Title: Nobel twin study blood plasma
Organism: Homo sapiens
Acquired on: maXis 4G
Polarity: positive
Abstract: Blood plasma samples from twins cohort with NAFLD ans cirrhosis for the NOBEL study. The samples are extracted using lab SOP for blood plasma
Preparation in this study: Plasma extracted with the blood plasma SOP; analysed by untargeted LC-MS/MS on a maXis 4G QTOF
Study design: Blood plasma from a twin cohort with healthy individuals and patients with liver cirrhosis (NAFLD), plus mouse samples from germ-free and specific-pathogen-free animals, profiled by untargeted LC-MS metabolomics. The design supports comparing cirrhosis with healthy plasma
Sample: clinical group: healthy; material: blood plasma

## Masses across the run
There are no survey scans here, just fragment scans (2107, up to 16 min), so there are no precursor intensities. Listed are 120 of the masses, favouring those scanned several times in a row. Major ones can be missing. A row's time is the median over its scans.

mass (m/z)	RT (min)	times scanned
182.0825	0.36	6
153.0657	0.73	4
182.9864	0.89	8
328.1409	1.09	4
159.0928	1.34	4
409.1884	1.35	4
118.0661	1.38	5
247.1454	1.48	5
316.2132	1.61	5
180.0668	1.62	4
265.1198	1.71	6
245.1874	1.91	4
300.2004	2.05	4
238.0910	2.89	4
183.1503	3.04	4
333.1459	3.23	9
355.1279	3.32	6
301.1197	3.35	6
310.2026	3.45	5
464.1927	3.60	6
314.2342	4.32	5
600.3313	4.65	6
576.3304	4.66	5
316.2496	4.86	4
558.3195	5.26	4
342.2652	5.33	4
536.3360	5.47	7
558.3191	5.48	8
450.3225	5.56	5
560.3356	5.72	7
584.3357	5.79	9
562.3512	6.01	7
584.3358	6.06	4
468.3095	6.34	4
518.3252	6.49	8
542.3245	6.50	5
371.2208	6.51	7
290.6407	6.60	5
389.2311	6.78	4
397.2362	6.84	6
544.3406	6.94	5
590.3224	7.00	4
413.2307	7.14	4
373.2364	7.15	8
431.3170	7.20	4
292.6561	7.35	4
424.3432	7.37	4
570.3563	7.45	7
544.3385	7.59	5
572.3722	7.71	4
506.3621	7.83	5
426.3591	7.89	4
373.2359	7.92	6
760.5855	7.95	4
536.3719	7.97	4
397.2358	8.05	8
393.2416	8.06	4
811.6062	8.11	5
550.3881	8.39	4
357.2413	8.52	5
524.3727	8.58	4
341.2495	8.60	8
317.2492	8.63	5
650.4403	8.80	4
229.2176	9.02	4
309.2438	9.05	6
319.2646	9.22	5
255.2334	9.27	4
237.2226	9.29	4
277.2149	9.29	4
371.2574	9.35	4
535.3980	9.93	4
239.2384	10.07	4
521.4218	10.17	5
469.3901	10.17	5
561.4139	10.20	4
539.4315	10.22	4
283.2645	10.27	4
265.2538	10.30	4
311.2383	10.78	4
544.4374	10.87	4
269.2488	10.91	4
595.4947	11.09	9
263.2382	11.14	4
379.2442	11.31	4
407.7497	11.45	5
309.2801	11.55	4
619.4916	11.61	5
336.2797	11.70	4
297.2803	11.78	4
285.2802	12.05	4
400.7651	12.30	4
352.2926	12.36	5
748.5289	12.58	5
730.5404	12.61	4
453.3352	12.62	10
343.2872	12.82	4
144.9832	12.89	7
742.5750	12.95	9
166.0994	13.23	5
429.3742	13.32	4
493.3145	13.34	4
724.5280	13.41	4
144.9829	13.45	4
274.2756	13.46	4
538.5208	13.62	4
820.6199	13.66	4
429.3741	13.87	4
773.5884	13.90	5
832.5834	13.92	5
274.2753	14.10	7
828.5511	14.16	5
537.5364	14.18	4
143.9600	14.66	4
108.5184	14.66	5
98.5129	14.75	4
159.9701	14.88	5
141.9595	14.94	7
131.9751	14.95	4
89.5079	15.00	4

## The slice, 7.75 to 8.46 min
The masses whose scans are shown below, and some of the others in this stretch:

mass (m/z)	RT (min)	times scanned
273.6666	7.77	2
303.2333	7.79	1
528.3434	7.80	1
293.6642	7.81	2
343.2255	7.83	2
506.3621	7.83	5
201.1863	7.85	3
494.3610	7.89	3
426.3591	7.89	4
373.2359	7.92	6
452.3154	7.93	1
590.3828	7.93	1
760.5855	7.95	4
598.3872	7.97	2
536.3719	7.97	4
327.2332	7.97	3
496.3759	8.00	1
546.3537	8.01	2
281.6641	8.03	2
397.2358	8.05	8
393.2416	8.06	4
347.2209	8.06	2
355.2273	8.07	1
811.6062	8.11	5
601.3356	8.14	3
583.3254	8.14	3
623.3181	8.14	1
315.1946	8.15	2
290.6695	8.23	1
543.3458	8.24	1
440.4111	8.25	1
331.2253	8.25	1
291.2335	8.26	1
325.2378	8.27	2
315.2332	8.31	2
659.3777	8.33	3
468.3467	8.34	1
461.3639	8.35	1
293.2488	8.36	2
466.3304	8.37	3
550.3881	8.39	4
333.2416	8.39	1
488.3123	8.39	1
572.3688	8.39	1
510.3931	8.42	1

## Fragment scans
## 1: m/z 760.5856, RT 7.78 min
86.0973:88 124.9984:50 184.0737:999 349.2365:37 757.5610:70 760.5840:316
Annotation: PC 34:1, C42H82NO8P, [M+H]+; phosphatidylcholine by its class-specific fragments. Only the total of carbons and double bonds is known.
Annotated peaks: 760.5840: precursor; 184.0737: C5H15NO4P+; 86.0973: C5H12N+

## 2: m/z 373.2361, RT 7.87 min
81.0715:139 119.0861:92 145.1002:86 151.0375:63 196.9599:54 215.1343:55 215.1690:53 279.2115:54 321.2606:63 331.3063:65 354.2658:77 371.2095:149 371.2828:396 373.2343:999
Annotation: Ion formula probably C21H34NaO4+.

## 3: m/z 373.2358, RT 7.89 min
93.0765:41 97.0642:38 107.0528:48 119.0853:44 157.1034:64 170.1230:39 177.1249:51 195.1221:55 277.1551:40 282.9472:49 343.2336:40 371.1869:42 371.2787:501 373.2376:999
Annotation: Ion formula probably C21H34NaO4+. A better scan would help confirm this.

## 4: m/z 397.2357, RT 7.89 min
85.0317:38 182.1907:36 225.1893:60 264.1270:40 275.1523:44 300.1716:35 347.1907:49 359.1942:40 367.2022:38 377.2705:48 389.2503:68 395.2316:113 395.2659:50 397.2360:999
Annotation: Ion formula probably C23H34NaO4+. A better scan would help confirm this.

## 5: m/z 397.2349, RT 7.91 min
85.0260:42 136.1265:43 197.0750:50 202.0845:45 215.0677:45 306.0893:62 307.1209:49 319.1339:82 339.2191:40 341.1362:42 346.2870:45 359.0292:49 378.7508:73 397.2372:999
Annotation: Ion formula probably C23H34NaO4+. A better scan would help confirm this.

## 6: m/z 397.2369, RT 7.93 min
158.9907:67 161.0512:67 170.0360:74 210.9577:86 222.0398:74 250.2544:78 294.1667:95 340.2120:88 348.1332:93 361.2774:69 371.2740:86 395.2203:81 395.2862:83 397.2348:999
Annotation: Ion formula probably C23H34NaO4+. A better scan would help confirm this.

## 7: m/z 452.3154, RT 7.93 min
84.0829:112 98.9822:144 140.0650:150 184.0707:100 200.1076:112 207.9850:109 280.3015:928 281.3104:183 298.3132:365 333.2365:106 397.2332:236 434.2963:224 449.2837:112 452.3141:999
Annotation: Ion formula probably C22H47NO6P+. Confidence 0.57.
Annotated peaks: 452.3141: precursor; 298.3132: C19H40NO+ loss of C3H7O5P; 280.3015: C19H38N+ loss of C3H9O6P

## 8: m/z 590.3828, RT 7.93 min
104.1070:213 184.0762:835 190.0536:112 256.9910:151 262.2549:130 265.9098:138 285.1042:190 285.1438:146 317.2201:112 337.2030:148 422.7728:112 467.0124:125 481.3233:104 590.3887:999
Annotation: Tentatively the lipid PC 22:2 (C30H56NO8P, [M+H]+).

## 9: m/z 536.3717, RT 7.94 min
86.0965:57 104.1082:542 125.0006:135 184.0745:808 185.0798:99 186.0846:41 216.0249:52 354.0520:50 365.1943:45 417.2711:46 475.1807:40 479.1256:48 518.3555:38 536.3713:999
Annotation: [M+H]+ of LPC 19:1, C27H54NO7P (rule-based lipid annotation). Double-bond position and branching are not determined.
Annotated peaks: 536.3713: precursor; 184.0745: C5H15NO4P+; 125.0006: C2H6O4P+; 104.1082: C5H14NO+; 86.0965: C5H12N+

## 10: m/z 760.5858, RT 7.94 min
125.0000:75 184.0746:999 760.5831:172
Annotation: phosphatidylcholine; PC 34:1; C42H82NO8P; [M+H]+.
Annotated peaks: 760.5831: precursor; 184.0746: C5H15NO4P+; 125.0000: C2H6O4P+

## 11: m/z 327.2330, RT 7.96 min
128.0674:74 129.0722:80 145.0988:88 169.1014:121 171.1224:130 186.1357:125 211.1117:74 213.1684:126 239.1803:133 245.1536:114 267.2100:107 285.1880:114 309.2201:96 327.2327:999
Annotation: Ion formula C22H31O2+; adduct and structure open.

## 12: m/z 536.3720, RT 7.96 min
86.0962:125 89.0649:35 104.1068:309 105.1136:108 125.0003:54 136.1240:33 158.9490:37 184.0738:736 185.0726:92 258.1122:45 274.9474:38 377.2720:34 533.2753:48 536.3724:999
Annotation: lysophosphatidylcholine; LPC 19:1; C27H54NO7P; [M+H]+. Double-bond position and branching are not determined.
Annotated peaks: 536.3724: precursor; 184.0738: C5H15NO4P+; 158.9490: C4O5P+; 125.0003: C2H6O4P+; 104.1068: C5H14NO+; 86.0962: C5H12N+

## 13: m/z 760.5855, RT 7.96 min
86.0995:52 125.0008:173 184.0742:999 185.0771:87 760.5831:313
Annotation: Lipid: PC 34:1 (C42H82NO8P, [M+H]+). Sum composition; the individual chains are not resolved.
Annotated peaks: 760.5831: precursor; 184.0742: C5H15NO4P+; 125.0008: C2H6O4P+

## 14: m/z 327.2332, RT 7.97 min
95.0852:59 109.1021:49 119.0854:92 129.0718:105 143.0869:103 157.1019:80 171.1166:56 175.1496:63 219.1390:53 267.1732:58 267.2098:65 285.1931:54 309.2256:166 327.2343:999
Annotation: Ion formula probably C22H31O2+. Confidence 0.84.
Annotated peaks: 327.2343: precursor; 309.2256: C22H29O+ loss of H2O; 219.1390: C14H19O2+ loss of C8H12; 175.1496: C13H19+ loss of C9H12O2; 171.1166: C13H15+ loss of C9H16O2; 157.1019: C12H13+ loss of C10H18O2; 143.0869: C11H11+ loss of C11H20O2; 129.0718: C10H9+ loss of C12H22O2; 119.0854: C9H11+; 109.1021: C8H13+; 95.0852: C7H11+

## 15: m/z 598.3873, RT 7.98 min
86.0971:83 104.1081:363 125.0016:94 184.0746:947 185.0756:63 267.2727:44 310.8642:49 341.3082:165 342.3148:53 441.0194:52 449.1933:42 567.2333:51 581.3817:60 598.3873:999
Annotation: Lipid: LPC 24:5 (C32H56NO7P, [M+H]+).
Annotated peaks: 598.3873: precursor; 341.3082: C21H41O3+; 184.0746: C5H15NO4P+; 125.0016: C2H6O4P+; 104.1081: C5H14NO+; 86.0971: C5H12N+

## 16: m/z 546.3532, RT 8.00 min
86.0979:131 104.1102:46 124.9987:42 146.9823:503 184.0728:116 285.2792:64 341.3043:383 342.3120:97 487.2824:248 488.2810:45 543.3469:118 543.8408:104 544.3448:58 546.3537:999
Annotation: Probably LPC 18:0, C26H54NO7P, as [M+Na]+. Confidence 0.73.
Annotated peaks: 546.3537: precursor; 488.2810: C22H44NNaO7P+ loss of C4H10; 487.2824: C23H45NaO7P+ loss of C3H9N; 341.3043: C21H41O3+; 285.2792: C18H37O2+; 146.9823: C2H5NaO4P+; 86.0979: C5H12N+

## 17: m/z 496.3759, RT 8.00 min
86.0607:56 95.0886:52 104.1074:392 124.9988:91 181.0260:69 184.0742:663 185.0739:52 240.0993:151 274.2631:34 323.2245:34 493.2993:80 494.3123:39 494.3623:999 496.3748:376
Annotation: Ion formula C25H55NO6P+; adduct and structure open. Confidence 0.99.
Annotated peaks: 496.3748: precursor; 240.0993: C8H19NO5P+; 184.0742: C5H15NO4P+; 181.0260: C5H10O5P+; 104.1074: C5H14NO+; 86.0607: C4H8NO+

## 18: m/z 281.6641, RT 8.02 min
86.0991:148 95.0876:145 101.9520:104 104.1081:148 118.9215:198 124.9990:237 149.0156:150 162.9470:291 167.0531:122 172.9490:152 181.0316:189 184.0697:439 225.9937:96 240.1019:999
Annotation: No confident formula. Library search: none.

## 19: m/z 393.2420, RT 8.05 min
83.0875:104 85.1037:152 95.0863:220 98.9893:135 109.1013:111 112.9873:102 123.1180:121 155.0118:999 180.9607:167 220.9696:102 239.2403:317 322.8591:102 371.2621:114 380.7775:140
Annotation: Ion formula probably C19H38O6P+. Confidence 0.66.
Ranked candidates for C19H37O6P [M+H]+: CPA(16:0/0:0), CCCCCCCCCCCCCCCC(=O)OCC1COP(=O)(O)O1: 0.39; none of these: 0.61
Annotated peaks: 239.2403: C16H31O+ loss of C3H7O5P; 155.0118: C3H8O5P+; 123.1180: C9H15+; 109.1013: C8H13+; 95.0863: C7H11+

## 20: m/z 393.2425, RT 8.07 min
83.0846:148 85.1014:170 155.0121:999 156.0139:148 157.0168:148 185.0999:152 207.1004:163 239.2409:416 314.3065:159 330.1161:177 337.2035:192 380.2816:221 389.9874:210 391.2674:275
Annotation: Ion formula probably C19H38O6P+. Much of the strong signal is not assigned to this ion.

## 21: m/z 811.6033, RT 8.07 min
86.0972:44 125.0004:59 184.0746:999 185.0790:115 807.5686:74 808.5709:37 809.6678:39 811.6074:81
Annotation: Probably PC 38:4, C46H84NO8P, as [M+H]+. What was isolated is the M+1 isotope of that ion. Confidence 0.72.

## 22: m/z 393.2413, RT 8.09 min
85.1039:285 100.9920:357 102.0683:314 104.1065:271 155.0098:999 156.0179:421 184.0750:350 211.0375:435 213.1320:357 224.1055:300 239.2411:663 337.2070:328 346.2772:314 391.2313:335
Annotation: By mass alone: 104.1065 C5H14NO+. Often a marker: 104.1065 (choline); isomers are possible. No confident formula. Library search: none.

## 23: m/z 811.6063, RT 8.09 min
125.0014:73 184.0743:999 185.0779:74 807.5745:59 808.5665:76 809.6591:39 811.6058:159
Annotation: Probably PC 38:4, C46H84NO8P, as [M+H]+. What was isolated is the M+1 isotope of that ion. Confidence 0.90.

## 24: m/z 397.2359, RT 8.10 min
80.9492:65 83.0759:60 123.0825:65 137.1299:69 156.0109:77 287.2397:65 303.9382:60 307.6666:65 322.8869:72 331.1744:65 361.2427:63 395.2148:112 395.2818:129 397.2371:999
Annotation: By mass alone: 123.0825 C8H11O+. No confident formula. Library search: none.

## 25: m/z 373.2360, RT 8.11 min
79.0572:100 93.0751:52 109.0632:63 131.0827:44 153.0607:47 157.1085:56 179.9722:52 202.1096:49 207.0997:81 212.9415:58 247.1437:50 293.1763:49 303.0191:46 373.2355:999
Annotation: Ion formula probably C21H34NaO4+. A better scan would help confirm this.

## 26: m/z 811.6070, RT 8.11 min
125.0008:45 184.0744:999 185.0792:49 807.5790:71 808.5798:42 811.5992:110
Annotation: Probably PC 38:4, C46H84NO8P, as [M+H]+. What was isolated is the M+1 isotope of that ion. Confidence 0.74.

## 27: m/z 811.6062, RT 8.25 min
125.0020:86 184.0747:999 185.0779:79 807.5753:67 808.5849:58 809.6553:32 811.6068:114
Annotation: Probably PC 38:4, C46H84NO8P, as [M+H]+. What was isolated is the M+1 isotope of that ion. Confidence 0.86.

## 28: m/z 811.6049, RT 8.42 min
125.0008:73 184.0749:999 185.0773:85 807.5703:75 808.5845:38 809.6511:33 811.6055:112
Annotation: Probably PC 38:4, C46H84NO8P, as [M+H]+. What was isolated is the M+1 isotope of that ion. Confidence 0.86.

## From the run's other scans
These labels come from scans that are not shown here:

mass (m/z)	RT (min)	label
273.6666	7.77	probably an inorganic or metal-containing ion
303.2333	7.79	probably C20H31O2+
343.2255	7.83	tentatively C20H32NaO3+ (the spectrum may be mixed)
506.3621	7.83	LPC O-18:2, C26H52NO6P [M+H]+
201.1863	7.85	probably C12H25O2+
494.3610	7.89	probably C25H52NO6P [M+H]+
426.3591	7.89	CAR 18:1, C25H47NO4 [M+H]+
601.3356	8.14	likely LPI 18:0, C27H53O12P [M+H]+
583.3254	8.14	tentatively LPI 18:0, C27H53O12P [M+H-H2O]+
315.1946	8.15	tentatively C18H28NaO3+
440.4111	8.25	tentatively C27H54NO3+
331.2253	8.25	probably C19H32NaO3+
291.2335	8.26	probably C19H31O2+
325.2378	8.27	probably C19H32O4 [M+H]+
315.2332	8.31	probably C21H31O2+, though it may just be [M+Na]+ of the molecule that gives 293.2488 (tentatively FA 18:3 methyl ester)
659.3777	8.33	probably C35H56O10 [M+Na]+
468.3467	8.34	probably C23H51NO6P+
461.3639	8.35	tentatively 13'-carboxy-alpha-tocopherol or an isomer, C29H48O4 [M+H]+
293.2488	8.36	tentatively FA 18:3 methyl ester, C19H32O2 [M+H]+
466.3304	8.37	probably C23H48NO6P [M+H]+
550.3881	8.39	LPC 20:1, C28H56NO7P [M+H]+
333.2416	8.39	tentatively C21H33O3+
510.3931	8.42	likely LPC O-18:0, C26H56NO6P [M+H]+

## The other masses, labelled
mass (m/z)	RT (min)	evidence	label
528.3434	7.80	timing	probably [M+Na]+ of the molecule that gives 506.3621 (LPC O-18:2)
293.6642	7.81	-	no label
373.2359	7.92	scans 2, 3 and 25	tentatively C21H34NaO4+
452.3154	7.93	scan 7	tentatively C22H47NO6P+
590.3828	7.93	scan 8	tentatively PC 22:2, C30H56NO8P [M+H]+
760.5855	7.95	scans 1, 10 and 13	PC 34:1, C42H82NO8P [M+H]+
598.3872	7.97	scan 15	LPC 24:5, C32H56NO7P [M+H]+
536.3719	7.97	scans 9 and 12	LPC 19:1, C27H54NO7P [M+H]+
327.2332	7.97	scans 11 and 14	probably C22H31O2+
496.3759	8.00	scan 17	C25H55NO6P+
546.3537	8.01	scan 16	likely LPC 18:0, C26H54NO7P [M+Na]+
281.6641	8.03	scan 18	no label
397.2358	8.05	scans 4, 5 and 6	tentatively C23H34NaO4+
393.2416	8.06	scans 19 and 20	tentatively C19H38O6P+
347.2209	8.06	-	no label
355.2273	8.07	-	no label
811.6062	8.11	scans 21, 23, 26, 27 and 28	perhaps an isotope peak of C46H85NO8P+
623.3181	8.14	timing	probably [M+Na]+ of the molecule that gives 601.3356 (likely LPI 18:0)
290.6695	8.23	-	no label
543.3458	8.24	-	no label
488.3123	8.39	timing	probably [M+Na]+ of the molecule that gives 466.3304 (C23H48NO6P)
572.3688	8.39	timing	probably [M+Na]+ of the molecule that gives 550.3881 (LPC 20:1)

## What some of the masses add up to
- At 7.83 min, 2 masses probably come from one molecule, LPC O-18:2 (C26H52NO6P): 506.3621 [M+H]+ and 528.3434 [M+Na]+.
- At 8.14 min, 2 masses probably come from one molecule, likely LPI 18:0 (C27H53O12P): 601.3356 [M+H]+ and 623.3181 [M+Na]+.
- At 8.37 min, 2 masses probably come from one molecule, C23H48NO6P: 466.3304 [M+H]+ and 488.3123 [M+Na]+.
- At 8.39 min, 2 masses probably come from one molecule, LPC 20:1 (C28H56NO7P): 550.3881 [M+H]+ and 572.3688 [M+Na]+.